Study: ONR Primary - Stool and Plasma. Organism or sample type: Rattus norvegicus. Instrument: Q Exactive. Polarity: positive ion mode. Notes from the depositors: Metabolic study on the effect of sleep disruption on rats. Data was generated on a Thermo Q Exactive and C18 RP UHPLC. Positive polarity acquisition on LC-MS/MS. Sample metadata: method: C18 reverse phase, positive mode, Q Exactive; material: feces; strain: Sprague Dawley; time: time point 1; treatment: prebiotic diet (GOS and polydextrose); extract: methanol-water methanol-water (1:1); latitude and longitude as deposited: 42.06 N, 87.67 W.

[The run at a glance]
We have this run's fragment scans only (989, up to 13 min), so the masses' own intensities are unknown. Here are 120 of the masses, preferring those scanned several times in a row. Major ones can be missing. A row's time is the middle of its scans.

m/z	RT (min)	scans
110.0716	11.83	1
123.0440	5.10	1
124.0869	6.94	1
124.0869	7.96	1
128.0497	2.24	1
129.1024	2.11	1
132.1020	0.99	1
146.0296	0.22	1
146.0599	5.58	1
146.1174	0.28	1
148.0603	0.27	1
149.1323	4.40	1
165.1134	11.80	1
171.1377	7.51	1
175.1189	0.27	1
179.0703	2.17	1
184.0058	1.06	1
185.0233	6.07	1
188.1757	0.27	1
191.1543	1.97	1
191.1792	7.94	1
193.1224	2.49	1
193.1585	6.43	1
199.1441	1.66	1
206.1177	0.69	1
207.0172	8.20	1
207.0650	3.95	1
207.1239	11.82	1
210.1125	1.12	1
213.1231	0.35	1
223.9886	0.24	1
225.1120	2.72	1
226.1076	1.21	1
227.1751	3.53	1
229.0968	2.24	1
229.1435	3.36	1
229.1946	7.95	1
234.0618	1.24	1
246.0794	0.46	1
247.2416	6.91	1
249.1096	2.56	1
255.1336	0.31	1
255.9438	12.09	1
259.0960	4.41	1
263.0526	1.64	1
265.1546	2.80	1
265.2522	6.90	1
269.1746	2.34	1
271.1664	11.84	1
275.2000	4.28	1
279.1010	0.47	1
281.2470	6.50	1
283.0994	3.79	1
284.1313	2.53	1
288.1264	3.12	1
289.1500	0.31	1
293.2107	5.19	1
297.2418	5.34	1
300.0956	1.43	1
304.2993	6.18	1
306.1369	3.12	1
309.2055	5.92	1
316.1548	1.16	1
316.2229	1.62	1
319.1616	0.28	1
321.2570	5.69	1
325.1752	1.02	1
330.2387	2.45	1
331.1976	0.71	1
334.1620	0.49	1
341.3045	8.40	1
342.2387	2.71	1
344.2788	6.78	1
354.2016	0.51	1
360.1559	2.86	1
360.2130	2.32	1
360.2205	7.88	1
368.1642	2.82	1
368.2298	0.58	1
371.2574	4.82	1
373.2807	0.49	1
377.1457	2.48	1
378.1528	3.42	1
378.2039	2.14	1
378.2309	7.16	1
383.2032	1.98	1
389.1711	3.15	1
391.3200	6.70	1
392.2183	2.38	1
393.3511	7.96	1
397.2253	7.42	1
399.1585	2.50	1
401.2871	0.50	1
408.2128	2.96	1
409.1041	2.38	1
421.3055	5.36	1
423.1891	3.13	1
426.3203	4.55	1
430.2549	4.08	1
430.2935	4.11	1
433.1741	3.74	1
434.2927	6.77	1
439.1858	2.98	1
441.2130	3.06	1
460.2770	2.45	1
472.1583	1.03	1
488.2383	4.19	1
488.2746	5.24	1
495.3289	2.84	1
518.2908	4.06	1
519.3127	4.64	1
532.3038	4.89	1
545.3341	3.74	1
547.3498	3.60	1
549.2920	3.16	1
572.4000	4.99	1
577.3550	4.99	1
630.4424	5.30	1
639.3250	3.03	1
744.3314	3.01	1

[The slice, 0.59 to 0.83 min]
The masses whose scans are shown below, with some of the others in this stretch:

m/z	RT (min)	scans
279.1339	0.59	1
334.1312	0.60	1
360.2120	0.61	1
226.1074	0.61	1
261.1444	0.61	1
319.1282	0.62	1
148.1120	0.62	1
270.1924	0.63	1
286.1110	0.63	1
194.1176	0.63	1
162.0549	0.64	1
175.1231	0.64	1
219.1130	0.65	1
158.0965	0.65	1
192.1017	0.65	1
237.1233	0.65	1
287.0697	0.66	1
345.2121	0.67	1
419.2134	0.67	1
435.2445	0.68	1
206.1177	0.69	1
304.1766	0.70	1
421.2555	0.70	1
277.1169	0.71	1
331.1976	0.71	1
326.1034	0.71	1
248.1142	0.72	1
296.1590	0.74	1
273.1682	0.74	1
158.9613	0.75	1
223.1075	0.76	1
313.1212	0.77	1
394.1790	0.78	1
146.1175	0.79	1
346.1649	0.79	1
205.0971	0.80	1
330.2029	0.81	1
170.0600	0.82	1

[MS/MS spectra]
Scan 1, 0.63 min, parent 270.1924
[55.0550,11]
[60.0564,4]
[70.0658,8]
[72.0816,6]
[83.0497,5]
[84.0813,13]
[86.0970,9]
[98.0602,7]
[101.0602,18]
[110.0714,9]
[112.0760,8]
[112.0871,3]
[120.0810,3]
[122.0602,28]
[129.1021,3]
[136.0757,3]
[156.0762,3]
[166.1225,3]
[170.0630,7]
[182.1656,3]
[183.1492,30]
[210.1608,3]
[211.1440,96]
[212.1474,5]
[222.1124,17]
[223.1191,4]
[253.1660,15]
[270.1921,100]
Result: Likely formula C12H23N5O2 ([M+H]+, ion C12H24N5O2+). Class: Carboxylic acids and derivatives.
Assigned peaks: 55.0550: C4H7+ | 70.0658: C4H8N+ | 72.0816: C4H10N+ | 83.0497: C5H7O+ | 84.0813: C5H10N+ | 86.0970: C5H12N+ | 98.0602: C5H8NO+ | 101.0602: C5H9O2+ | 110.0714: C5H8N3+ | 112.0760: C6H10NO+ | 122.0602: C7H8NO+ | 183.1492: C10H19N2O+ (C2H5N3O lost) | 211.1440: C11H19N2O2+ (CH5N3 lost) | 253.1660: C12H21N4O2+ (NH3 lost) | 270.1921: C12H24N5O2+ (precursor)
Ranked candidates for C12H23N5O2 [M+H]+: 33% cyclo(L-Leu-Arg), CC(C)CC1NC(=O)C(CCCNC(=N)N)NC1=O | 3% CCC(C)C1NC(=O)C(CCCNC(=N)N)NC1=O (in silico) | 64% something else

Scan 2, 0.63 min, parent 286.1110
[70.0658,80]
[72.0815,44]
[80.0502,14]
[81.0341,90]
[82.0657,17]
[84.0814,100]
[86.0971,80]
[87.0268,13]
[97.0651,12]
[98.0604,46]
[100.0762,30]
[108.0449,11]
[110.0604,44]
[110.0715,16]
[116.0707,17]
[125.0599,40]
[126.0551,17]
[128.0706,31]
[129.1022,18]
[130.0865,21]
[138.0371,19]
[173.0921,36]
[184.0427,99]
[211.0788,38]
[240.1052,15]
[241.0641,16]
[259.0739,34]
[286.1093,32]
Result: Precursor loses CH2O2 to 240.1052, C2H5NO2 to 211.0788. Candidate ion formulas, none certain: C13H20NO4S+, score 0.87. If right, neutral C13H19NO4S, [M+H]+. Under C13H20NO4S+: assigned ions: 240.1052 C12H18NO2S+, 211.0788 C11H15O2S+, 184.0427 C8H10NO2S+, 138.0371 C7H8NS+, 130.0865 C6H12NO2+, 128.0706 C6H10NO2+, 126.0551 C6H8NO2+, 125.0599 C7H9O2+, 116.0707 C5H10NO2+, 110.0604 C6H8NO+, 108.0449 C6H6NO+, 100.0762 C5H10NO+, 98.0604 C5H8NO+, 97.0651 C6H9O+, 87.0268 C4H7S+, 86.0971 C5H12N+, 84.0814 C5H10N+, 82.0657 C5H8N+, 81.0341 C5H5O+, 80.0502 C5H6N+, 72.0815 C4H10N+, 70.0658 C4H8N+. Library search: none.

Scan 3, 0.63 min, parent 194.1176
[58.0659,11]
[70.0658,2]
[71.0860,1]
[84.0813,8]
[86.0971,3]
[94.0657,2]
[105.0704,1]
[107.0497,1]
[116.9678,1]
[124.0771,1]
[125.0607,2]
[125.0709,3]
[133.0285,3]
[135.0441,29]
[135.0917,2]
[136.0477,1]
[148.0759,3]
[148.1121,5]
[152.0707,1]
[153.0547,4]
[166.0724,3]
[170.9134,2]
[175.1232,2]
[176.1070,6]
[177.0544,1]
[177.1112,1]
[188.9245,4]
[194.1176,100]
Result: Likely formula C11H15NO2 ([M+H]+, ion C11H16NO2+).
Assigned peaks: 58.0659: C3H8N+ | 70.0658: C4H8N+ | 84.0813: C5H10N+ | 86.0971: C5H12N+ | 94.0657: C6H8N+ | 105.0704: C8H9+ (C3H7NO2 lost) | 107.0497: C7H7O+ (C4H9NO lost) | 125.0607: C7H9O2+ (C4H7N lost) | 135.0441: C8H7O2+ (C3H9N lost) | 148.0759: C9H10NO+ (C2H6O lost) | 148.1121: C10H14N+ (CH2O2 lost) | 152.0707: C8H10NO2+ (C3H6 lost) | 176.1070: C11H14NO+ (H2O lost) | 194.1176: C11H16NO2+ (precursor)

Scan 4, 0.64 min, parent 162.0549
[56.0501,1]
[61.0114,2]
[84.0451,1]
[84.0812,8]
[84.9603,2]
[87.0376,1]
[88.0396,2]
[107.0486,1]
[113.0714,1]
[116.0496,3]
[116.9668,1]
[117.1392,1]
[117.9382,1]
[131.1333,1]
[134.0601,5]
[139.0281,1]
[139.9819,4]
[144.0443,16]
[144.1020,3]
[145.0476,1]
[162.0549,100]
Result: Likely formula C9H7NO2 ([M+H]+, ion C9H8NO2+).
Assigned peaks: 107.0486: C7H7O+ (C2HNO lost) | 116.0496: C8H6N+ (CH2O2 lost) | 134.0601: C8H8NO+ (CO lost) | 144.0443: C9H6NO+ (H2O lost) | 162.0549: C9H8NO2+ (precursor)

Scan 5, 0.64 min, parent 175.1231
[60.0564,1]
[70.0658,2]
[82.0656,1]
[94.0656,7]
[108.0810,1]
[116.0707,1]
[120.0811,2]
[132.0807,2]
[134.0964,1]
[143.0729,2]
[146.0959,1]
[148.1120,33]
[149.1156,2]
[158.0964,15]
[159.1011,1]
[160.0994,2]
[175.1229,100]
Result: Composition C11H15N2+; not identified further. May be an in-source fragment.
Assigned peaks: 70.0658: C4H8N+ | 94.0656: C6H8N+ (C5H7N lost) | 120.0811: C8H10N+ (C3H5N lost) | 132.0807: C9H10N+ (C2H5N lost) | 134.0964: C9H12N+ (C2H3N lost) | 148.1120: C10H14N+ (HCN lost) | 158.0964: C11H12N+ (NH3 lost) | 175.1229: C11H15N2+ (precursor)

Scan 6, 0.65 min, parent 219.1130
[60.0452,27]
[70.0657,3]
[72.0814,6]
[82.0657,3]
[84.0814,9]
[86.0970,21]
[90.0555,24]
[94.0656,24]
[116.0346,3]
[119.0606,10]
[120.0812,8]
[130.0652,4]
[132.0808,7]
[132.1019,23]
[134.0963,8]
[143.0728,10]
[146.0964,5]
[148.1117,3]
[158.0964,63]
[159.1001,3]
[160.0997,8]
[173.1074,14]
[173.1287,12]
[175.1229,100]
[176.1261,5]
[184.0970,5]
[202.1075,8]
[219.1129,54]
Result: Likely formula C12H14N2O2 ([M+H]+, ion C12H15N2O2+).
Assigned peaks: 60.0452: C2H6NO+ | 72.0814: C4H10N+ | 84.0814: C5H10N+ | 90.0555: C3H8NO2+ | 94.0656: C6H8N+ | 119.0606: C7H7N2+ | 120.0812: C8H10N+ (C4H5NO2 lost) | 132.0808: C9H10N+ (C3H5NO2 lost) | 134.0963: C9H12N+ (C3H3NO2 lost) | 146.0964: C10H12N+ (C2H3NO2 lost) | 158.0964: C11H12N+ (CH3NO2 lost) | 173.1074: C11H13N2+ (CH2O2 lost) | 175.1229: C11H15N2+ (CO2 lost) | 219.1129: C12H15N2O2+ (precursor)

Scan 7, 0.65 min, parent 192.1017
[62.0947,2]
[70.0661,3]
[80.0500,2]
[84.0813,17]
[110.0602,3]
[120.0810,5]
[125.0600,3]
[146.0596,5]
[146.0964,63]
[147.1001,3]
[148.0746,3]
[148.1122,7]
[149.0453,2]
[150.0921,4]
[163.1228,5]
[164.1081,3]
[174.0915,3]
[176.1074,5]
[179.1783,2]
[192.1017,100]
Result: Composition C11H14NO2+; not identified further.
Assigned peaks: 70.0661: C4H8N+ | 84.0813: C5H10N+ | 110.0602: C6H8NO+ (C5H6O lost) | 120.0810: C8H10N+ (C3H4O2 lost) | 125.0600: C7H9O2+ (C4H5N lost) | 146.0596: C9H8NO+ (C2H6O lost) | 146.0964: C10H12N+ (CH2O2 lost) | 148.1122: C10H14N+ (CO2 lost) | 150.0921: C9H12NO+ (C2H2O lost) | 164.1081: C10H14NO+ (CO lost) | 174.0915: C11H12NO+ (H2O lost) | 192.1017: C11H14NO2+ (precursor)

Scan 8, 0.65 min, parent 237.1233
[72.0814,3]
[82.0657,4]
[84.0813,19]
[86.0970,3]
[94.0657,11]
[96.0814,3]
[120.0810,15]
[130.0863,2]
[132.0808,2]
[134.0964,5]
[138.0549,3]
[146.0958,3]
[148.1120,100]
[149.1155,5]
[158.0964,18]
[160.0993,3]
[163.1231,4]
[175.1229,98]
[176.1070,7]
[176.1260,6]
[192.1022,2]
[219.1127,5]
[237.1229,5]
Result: Composition C12H17N2O3+; not identified further.
Assigned peaks: 82.0657: C5H8N+ | 84.0813: C5H10N+ | 94.0657: C6H8N+ | 120.0810: C8H10N+ | 134.0964: C9H12N+ | 148.1120: C10H14N+ (C2H3NO3 lost) | 158.0964: C11H12N+ (CH5NO3 lost) | 163.1231: C10H15N2+ (C2H2O3 lost) | 175.1229: C11H15N2+ (CH2O3 lost) | 176.1070: C11H14NO+ (CH3NO2 lost) | 219.1127: C12H15N2O2+ (H2O lost) | 237.1229: C12H17N2O3+ (precursor)
Ranked candidates for C12H18N2O4 [M+H-H2O]+: 25% pyrraline, NC(CCCCn1c(C=O)ccc1CO)C(=O)O | 75% something else

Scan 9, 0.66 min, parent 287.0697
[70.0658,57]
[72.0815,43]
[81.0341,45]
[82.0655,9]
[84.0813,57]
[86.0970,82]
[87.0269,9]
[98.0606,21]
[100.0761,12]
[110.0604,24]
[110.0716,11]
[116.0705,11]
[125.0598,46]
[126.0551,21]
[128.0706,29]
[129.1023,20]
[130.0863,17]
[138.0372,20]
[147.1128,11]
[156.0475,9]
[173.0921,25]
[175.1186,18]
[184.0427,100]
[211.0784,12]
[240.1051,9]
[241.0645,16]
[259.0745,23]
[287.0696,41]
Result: Best ion formula, uncertain: C11H15N2O5S+.
Assigned peaks: 70.0658: C4H8N+ | 72.0815: C4H10N+ | 81.0341: C5H5O+ | 82.0655: C5H8N+ | 84.0813: C5H10N+ | 86.0970: C5H12N+ | 87.0269: C4H7S+ | 98.0606: C5H8NO+ | 100.0761: C5H10NO+ | 110.0604: C6H8NO+ | 116.0705: C5H10NO2+ | 125.0598: C7H9O2+ | 126.0551: C6H8NO2+ | 128.0706: C6H10NO2+ | 130.0863: C6H12NO2+ | 138.0372: C7H8NS+ | 156.0475: C7H10NOS+ | 173.0921: C7H13N2O3+ | 184.0427: C8H10NO2S+ | 241.0645: C10H13N2O3S+ (CH2O2 lost) | 259.0745: C10H15N2O4S+ (CO lost) | 287.0696: C11H15N2O5S+ (precursor)

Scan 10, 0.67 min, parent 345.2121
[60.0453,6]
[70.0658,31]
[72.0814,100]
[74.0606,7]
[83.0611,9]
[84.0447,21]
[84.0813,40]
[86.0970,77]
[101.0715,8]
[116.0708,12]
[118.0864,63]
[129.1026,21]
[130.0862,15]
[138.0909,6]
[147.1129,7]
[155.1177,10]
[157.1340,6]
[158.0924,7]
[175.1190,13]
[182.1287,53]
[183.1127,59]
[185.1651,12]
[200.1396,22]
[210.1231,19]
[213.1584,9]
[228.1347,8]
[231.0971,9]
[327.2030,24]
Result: [M+H]+ of C15H28N4O5; a weak lead is Gln-Val-Val, CC(C)C(NC(=O)C(NC(=O)C(N)CCC(N)=O)C(C)C)C(=O)O or something close to it.
Assigned peaks: 60.0453: C2H6NO+ | 70.0658: C4H8N+ | 72.0814: C4H10N+ | 74.0606: C3H8NO+ | 83.0611: C4H7N2+ | 84.0447: C4H6NO+ | 84.0813: C5H10N+ | 86.0970: C5H12N+ | 101.0715: C4H9N2O+ | 116.0708: C5H10NO2+ | 118.0864: C5H12NO2+ | 129.1026: C6H13N2O+ | 130.0862: C6H12NO2+ | 138.0909: C8H12NO+ | 147.1129: C6H15N2O2+ | 155.1177: C8H15N2O+ | 157.1340: C8H17N2O+ | 158.0924: C6H12N3O2+ | 175.1190: C6H15N4O2+ | 182.1287: C9H16N3O+ | 183.1127: C9H15N2O2+ | 185.1651: C10H21N2O+ | 200.1396: C9H18N3O2+ | 210.1231: C10H16N3O2+ | 228.1347: C10H18N3O3+ | 231.0971: C9H15N2O5+ | 327.2030: C15H27N4O4+ (H2O lost)
Ranked candidates for C15H28N4O5 [M+H]+: 39% Gln-Val-Val, CC(C)C(NC(=O)C(NC(=O)C(N)CCC(N)=O)C(C)C)C(=O)O | 61% something else

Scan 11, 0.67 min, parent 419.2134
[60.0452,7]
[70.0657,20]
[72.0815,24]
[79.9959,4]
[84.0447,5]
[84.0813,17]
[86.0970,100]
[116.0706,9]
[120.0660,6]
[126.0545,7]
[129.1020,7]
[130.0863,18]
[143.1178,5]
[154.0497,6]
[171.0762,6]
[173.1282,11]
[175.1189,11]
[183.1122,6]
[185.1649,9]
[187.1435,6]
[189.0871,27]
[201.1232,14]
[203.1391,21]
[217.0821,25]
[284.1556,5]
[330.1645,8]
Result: Likely formula C17H30N4O8 ([M+H]+, ion C17H31N4O8+).
Assigned peaks: 60.0452: C2H6NO+ | 70.0657: C4H8N+ | 72.0815: C4H10N+ | 84.0447: C4H6NO+ | 84.0813: C5H10N+ | 86.0970: C5H12N+ | 116.0706: C5H10NO2+ | 120.0660: C4H10NO3+ | 126.0545: C6H8NO2+ | 129.1020: C6H13N2O+ | 130.0863: C6H12NO2+ | 143.1178: C7H15N2O+ | 154.0497: C7H8NO3+ | 171.0762: C7H11N2O3+ | 173.1282: C8H17N2O2+ | 175.1189: C6H15N4O2+ | 183.1122: C9H15N2O2+ | 185.1649: C10H21N2O+ | 187.1435: C9H19N2O2+ | 189.0871: C7H13N2O4+ | 201.1232: C9H17N2O3+ | 203.1391: C9H19N2O3+ | 217.0821: C8H13N2O5+

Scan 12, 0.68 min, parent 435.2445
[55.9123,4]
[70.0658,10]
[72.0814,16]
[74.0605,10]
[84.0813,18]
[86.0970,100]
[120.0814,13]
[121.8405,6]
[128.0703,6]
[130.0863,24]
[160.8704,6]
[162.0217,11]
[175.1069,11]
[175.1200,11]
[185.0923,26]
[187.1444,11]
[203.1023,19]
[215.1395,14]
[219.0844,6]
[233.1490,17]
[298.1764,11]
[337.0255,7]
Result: Likely formula C18H34N4O8 ([M+H]+, ion C18H35N4O8+). Class: Polypeptides.
Assigned peaks: 70.0658: C4H8N+ | 72.0814: C4H10N+ | 74.0605: C3H8NO+ | 84.0813: C5H10N+ | 86.0970: C5H12N+ | 120.0814: C8H10N+ | 128.0703: C6H10NO2+ | 130.0863: C6H12NO2+ | 175.1200: C6H15N4O2+ | 185.0923: C8H13N2O3+ | 187.1444: C9H19N2O2+ | 203.1023: C8H15N2O4+ | 215.1395: C10H19N2O3+ | 233.1490: C10H21N2O4+ | 298.1764: C14H24N3O4+
Ranked candidates for C18H34N4O8 [M+H]+: 12% CC(C)CC(NC(=O)C(NC(=O)C(N)C(C)O)C(C)O)C(=O)NC(C(=O)O)C(C)O (in silico) | 88% something else

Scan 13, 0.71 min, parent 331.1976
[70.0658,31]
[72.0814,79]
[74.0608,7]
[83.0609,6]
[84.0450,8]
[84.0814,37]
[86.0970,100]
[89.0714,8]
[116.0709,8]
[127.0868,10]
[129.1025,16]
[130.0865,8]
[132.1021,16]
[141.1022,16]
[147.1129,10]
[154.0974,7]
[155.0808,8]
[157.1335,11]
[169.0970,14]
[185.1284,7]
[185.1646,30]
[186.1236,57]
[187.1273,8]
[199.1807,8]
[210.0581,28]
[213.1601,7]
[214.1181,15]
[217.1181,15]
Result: [M+H]+ of C14H26N4O5; a weak lead is Asn-Val-Val, CC(C)C(NC(=O)C(NC(=O)C(N)CC(N)=O)C(C)C)C(=O)O or something close to it. Class: Polypeptides.
Assigned peaks: 70.0658: C4H8N+ | 72.0814: C4H10N+ | 74.0608: C3H8NO+ | 83.0609: C4H7N2+ | 84.0450: C4H6NO+ | 84.0814: C5H10N+ | 86.0970: C5H12N+ | 89.0714: C3H9N2O+ | 116.0709: C5H10NO2+ | 127.0868: C6H11N2O+ | 129.1025: C6H13N2O+ | 130.0865: C6H12NO2+ | 132.1021: C6H14NO2+ | 141.1022: C7H13N2O+ | 147.1129: C6H15N2O2+ | 154.0974: C7H12N3O+ | 155.0808: C7H11N2O2+ | 157.1335: C8H17N2O+ | 169.0970: C8H13N2O2+ | 185.1284: C9H17N2O2+ | 185.1646: C10H21N2O+ | 186.1236: C8H16N3O2+ | 199.1807: C11H23N2O+ | 213.1601: C11H21N2O2+ | 214.1181: C9H16N3O3+ | 217.1181: C9H17N2O4+
Ranked candidates for C14H26N4O5 [M+H]+: 37% Asn-Val-Val, CC(C)C(NC(=O)C(NC(=O)C(N)CC(N)=O)C(C)C)C(=O)O | 63% something else

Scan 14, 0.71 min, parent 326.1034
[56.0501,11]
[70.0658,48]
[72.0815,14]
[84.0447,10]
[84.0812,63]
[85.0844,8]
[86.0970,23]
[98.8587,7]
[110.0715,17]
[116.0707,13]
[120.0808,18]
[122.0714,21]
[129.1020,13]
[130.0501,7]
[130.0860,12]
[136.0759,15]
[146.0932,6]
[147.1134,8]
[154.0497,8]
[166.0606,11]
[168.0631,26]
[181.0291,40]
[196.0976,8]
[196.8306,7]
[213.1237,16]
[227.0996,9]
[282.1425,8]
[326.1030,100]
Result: Fragments with one fitting formula: 136.0759 C8H10NO+, 130.0501 C5H8NO3+, 122.0714 C6H8N3+, 120.0808 C8H10N+, 116.0707 C5H10NO2+, 110.0715 C5H8N3+, 86.0970 C5H12N+, 84.0812 C5H10N+, 84.0447 C4H6NO+, 72.0815 C4H10N+, 70.0658 C4H8N+, 56.0501 C3H6N+. Possible markers: 136.0759 (tyrosine immonium), 120.0808 (phenylalanine immonium), 110.0715 (histidine immonium). No confident formula. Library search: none.

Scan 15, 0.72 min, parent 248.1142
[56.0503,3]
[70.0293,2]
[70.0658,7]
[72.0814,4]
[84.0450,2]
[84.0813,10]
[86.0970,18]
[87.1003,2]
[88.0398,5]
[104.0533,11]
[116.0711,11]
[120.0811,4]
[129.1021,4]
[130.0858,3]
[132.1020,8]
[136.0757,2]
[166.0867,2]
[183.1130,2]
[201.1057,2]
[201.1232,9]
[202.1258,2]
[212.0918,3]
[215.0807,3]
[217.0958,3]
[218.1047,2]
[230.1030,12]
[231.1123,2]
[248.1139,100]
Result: Level 4: C11H13N5O2 | [M+H]+.
Assigned peaks: 56.0503: C3H6N+ | 70.0293: C3H4NO+ | 70.0658: C4H8N+ | 72.0814: C4H10N+ | 84.0450: C4H6NO+ | 84.0813: C5H10N+ | 88.0398: C3H6NO2+ | 116.0711: C5H10NO2+ | 120.0811: C8H10N+ | 136.0757: C8H10NO+ | 166.0867: C9H12NO2+ (C2H2N4 lost) | 215.0807: C10H9N5O+• | 217.0958: C10H11N5O+• | 218.1047: C10H12N5O+ (CH2O lost) | 230.1030: C11H12N5O+ (H2O lost) | 231.1123: C11H13N5O+• | 248.1139: C11H14N5O2+ (precursor)

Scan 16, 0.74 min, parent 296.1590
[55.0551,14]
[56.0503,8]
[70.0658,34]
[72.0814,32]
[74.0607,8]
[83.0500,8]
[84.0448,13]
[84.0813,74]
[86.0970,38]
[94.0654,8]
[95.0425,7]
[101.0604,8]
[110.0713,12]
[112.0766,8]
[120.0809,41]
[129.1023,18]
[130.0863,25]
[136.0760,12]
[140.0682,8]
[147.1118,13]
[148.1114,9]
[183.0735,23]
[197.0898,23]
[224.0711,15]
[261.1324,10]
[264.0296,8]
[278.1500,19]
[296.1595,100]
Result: Precursor loses H2O to 278.1500. Fragments with one fitting formula: 136.0760 C8H10NO+, 129.1023 C6H13N2O+, 120.0809 C8H10N+, 112.0766 C6H10NO+, 110.0713 C5H8N3+, 101.0604 C5H9O2+, 94.0654 C6H8N+, 86.0970 C5H12N+, 84.0813 C5H10N+, 84.0448 C4H6NO+, 83.0500 C5H7O+, 74.0607 C3H8NO+, 72.0814 C4H10N+, 70.0658 C4H8N+, 56.0503 C3H6N+, 55.0551 C4H7+. Possible markers: 136.0760 (tyrosine immonium), 120.0809 (phenylalanine immonium), 110.0713 (histidine immonium). Candidate ion formulas, none certain: C14H22N3O4+, score 0.20. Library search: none.

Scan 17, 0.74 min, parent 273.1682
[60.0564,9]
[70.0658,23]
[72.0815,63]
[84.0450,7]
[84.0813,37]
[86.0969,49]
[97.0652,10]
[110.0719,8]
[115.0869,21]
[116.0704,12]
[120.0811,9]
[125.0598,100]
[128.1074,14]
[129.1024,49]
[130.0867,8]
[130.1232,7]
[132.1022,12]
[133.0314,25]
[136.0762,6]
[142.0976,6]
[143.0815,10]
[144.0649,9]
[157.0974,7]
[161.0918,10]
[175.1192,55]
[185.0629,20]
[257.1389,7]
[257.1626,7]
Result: Fragments with one fitting formula: 142.0976 C6H12N3O+, 136.0762 C8H10NO+, 130.1232 C7H16NO+, 129.1024 C6H13N2O+, 128.1074 C7H14NO+, 120.0811 C8H10N+, 115.0869 C5H11N2O+, 97.0652 C6H9O+, 86.0969 C5H12N+, 84.0813 C5H10N+, 84.0450 C4H6NO+, 72.0815 C4H10N+, 70.0658 C4H8N+. Possible markers: 86.0969 (leucine or isoleucine immonium), 84.0813 (lysine or pipecolate immonium), 70.0658 (proline immonium). No confident formula. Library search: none.

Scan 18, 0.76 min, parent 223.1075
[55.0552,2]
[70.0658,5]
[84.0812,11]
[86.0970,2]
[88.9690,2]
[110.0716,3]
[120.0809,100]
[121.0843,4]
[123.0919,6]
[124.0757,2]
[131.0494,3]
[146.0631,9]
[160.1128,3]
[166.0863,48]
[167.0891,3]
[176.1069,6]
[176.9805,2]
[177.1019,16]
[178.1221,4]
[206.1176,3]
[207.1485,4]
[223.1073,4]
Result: C11H14N2O3, [M+H]+: Glycyl-L-phenylalanine or an isomer (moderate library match). NCC(=O)NC(Cc1ccccc1)C(=O)O. Compound class: Organic acids and derivatives > Carboxylic acids and derivatives.
Assigned peaks: 55.0552: C4H7+ | 70.0658: C4H8N+ | 84.0812: C5H10N+ | 86.0970: C5H12N+ | 120.0809: C8H10N+ | 131.0494: C9H7O+ (C2H8N2O2 lost) | 166.0863: C9H12NO2+ (C2H3NO lost) | 177.1019: C10H13N2O+ (CH2O2 lost) | 223.1073: C11H15N2O3+ (precursor)

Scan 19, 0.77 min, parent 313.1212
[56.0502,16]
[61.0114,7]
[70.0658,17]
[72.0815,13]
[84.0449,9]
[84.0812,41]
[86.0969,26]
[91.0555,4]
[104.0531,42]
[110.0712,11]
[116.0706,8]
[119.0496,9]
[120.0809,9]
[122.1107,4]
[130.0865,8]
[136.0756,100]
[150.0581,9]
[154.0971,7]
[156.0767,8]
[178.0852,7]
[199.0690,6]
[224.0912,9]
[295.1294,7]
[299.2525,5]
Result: Likely formula C14H20N2O4S ([M+H]+, ion C14H21N2O4S+). Class: Carboxylic acids and derivatives.
Assigned peaks: 56.0502: C3H6N+ | 61.0114: C2H5S+ | 70.0658: C4H8N+ | 72.0815: C4H10N+ | 84.0449: C4H6NO+ | 84.0812: C5H10N+ | 86.0969: C5H12N+ | 104.0531: C4H10NS+ | 116.0706: C5H10NO2+ | 119.0496: C8H7O+ | 120.0809: C8H10N+ | 130.0865: C6H12NO2+ | 136.0756: C8H10NO+ | 150.0581: C5H12NO2S+ | 224.0912: C11H14NO4+ (C3H7NS lost)
Ranked candidates for C14H20N2O4S [M+H]+: 9% Tyr-Met, CSCCC(NC(=O)C(N)Cc1ccc(O)cc1)C(=O)O | 9% Methionyl-tyrosine, CSCCC(N)C(=O)NC(Cc1ccc(O)cc1)C(=O)O | 82% something else

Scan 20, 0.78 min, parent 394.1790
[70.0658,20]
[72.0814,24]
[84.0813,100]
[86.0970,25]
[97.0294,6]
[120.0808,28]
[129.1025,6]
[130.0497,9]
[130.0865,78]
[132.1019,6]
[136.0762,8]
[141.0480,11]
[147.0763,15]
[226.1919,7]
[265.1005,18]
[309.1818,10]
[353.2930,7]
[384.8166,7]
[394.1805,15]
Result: Best ion formula, uncertain: C19H28N3O4S+.
Assigned peaks: 70.0658: C4H8N+ | 72.0814: C4H10N+ | 84.0813: C5H10N+ | 86.0970: C5H12N+ | 97.0294: C5H5O2+ | 120.0808: C8H10N+ | 129.1025: C6H13N2O+ | 130.0497: C5H8NO3+ | 130.0865: C6H12NO2+ | 132.1019: C6H14NO2+ | 136.0762: C8H10NO+ | 141.0480: C6H9N2S+ | 147.0763: C5H11N2O3+ | 226.1919: C12H24N3O+ | 265.1005: C13H17N2O2S+ | 309.1818: C16H25N2O4+ (C3H3NS lost) | 394.1805: C19H28N3O4S+ (precursor)

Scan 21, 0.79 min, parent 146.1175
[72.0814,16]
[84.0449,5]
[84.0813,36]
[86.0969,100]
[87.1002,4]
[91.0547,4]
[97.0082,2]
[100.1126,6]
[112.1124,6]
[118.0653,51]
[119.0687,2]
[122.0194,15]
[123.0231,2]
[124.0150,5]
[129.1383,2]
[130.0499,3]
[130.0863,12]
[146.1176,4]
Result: Composition C7H16NO2+; not identified further.
Assigned peaks: 72.0814: C4H10N+ (C3H6O2 lost) | 84.0449: C4H6NO+ | 84.0813: C5H10N+ (C2H6O2 lost) | 86.0969: C5H12N+ (C2H4O2 lost) | 100.1126: C6H14N+ (CH2O2 lost) | 130.0863: C6H12NO2+ (CH4 lost) | 146.1176: C7H16NO2+ (precursor)

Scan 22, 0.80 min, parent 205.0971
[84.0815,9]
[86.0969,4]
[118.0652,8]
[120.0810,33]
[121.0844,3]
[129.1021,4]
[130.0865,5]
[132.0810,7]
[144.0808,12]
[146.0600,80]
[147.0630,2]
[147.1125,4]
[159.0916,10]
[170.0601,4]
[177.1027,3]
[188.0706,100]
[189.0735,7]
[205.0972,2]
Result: Tentative: Tryptophan (C11H12N2O2, [M+H]+), NC(Cc1c[nH]c2ccccc12)C(=O)O, or a close isomer. Could also be O=C(O)CNCc1c[nH]c2ccccc12. Compound class: Organoheterocyclic compounds / Indoles and derivatives.
Assigned peaks: 118.0652: C8H8N+ (C3H5NO2 lost) | 132.0810: C9H10N+ (C2H3NO2 lost) | 144.0808: C10H10N+ (CH3NO2 lost) | 146.0600: C9H8NO+ (C2H5NO lost) | 159.0916: C10H11N2+ (CH2O2 lost) | 170.0601: C11H8NO+ (H2O + NH3 lost) | 188.0706: C11H10NO2+ (NH3 lost) | 205.0972: C11H13N2O2+ (precursor)

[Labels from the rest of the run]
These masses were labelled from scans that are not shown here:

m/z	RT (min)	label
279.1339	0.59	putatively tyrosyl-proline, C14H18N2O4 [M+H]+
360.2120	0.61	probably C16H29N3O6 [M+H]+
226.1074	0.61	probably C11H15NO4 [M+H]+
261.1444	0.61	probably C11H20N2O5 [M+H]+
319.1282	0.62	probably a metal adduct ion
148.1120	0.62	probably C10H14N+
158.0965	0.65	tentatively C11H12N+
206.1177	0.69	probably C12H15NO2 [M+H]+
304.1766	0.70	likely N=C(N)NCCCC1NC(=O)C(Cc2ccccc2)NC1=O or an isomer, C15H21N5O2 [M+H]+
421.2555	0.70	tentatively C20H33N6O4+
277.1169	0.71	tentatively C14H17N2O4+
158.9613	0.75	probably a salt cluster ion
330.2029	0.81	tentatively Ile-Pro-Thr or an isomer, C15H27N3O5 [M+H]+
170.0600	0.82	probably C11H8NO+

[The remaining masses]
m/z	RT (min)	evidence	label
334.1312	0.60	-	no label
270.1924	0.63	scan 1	probably C12H23N5O2 [M+H]+
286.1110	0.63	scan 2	no label
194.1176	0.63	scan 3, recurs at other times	probably C11H15NO2 [M+H]+ (perhaps background, or a peak's tail)
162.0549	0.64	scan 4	probably C9H7NO2 [M+H]+
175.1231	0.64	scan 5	C11H15N2+
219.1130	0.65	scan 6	probably C12H14N2O2 [M+H]+
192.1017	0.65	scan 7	C11H14NO2+
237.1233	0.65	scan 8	C12H17N2O3+
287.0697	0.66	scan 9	tentatively C11H15N2O5S+
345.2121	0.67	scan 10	tentatively Gln-Val-Val or an isomer, C15H28N4O5 [M+H]+
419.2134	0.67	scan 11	probably C17H30N4O8 [M+H]+
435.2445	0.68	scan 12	probably C18H34N4O8 [M+H]+
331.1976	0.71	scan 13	tentatively Asn-Val-Val or an isomer, C14H26N4O5 [M+H]+
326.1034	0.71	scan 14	no label
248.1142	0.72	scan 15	probably C11H13N5O2 [M+H]+
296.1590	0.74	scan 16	no label
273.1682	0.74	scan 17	no label
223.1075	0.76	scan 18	tentatively Glycyl-L-phenylalanine or an isomer, C11H14N2O3 [M+H]+
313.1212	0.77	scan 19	probably C14H20N2O4S [M+H]+
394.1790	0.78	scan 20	tentatively C19H28N3O4S+
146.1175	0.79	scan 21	C7H16NO2+
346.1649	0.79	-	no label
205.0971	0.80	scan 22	tentatively Tryptophan or an isomer, C11H12N2O2 [M+H]+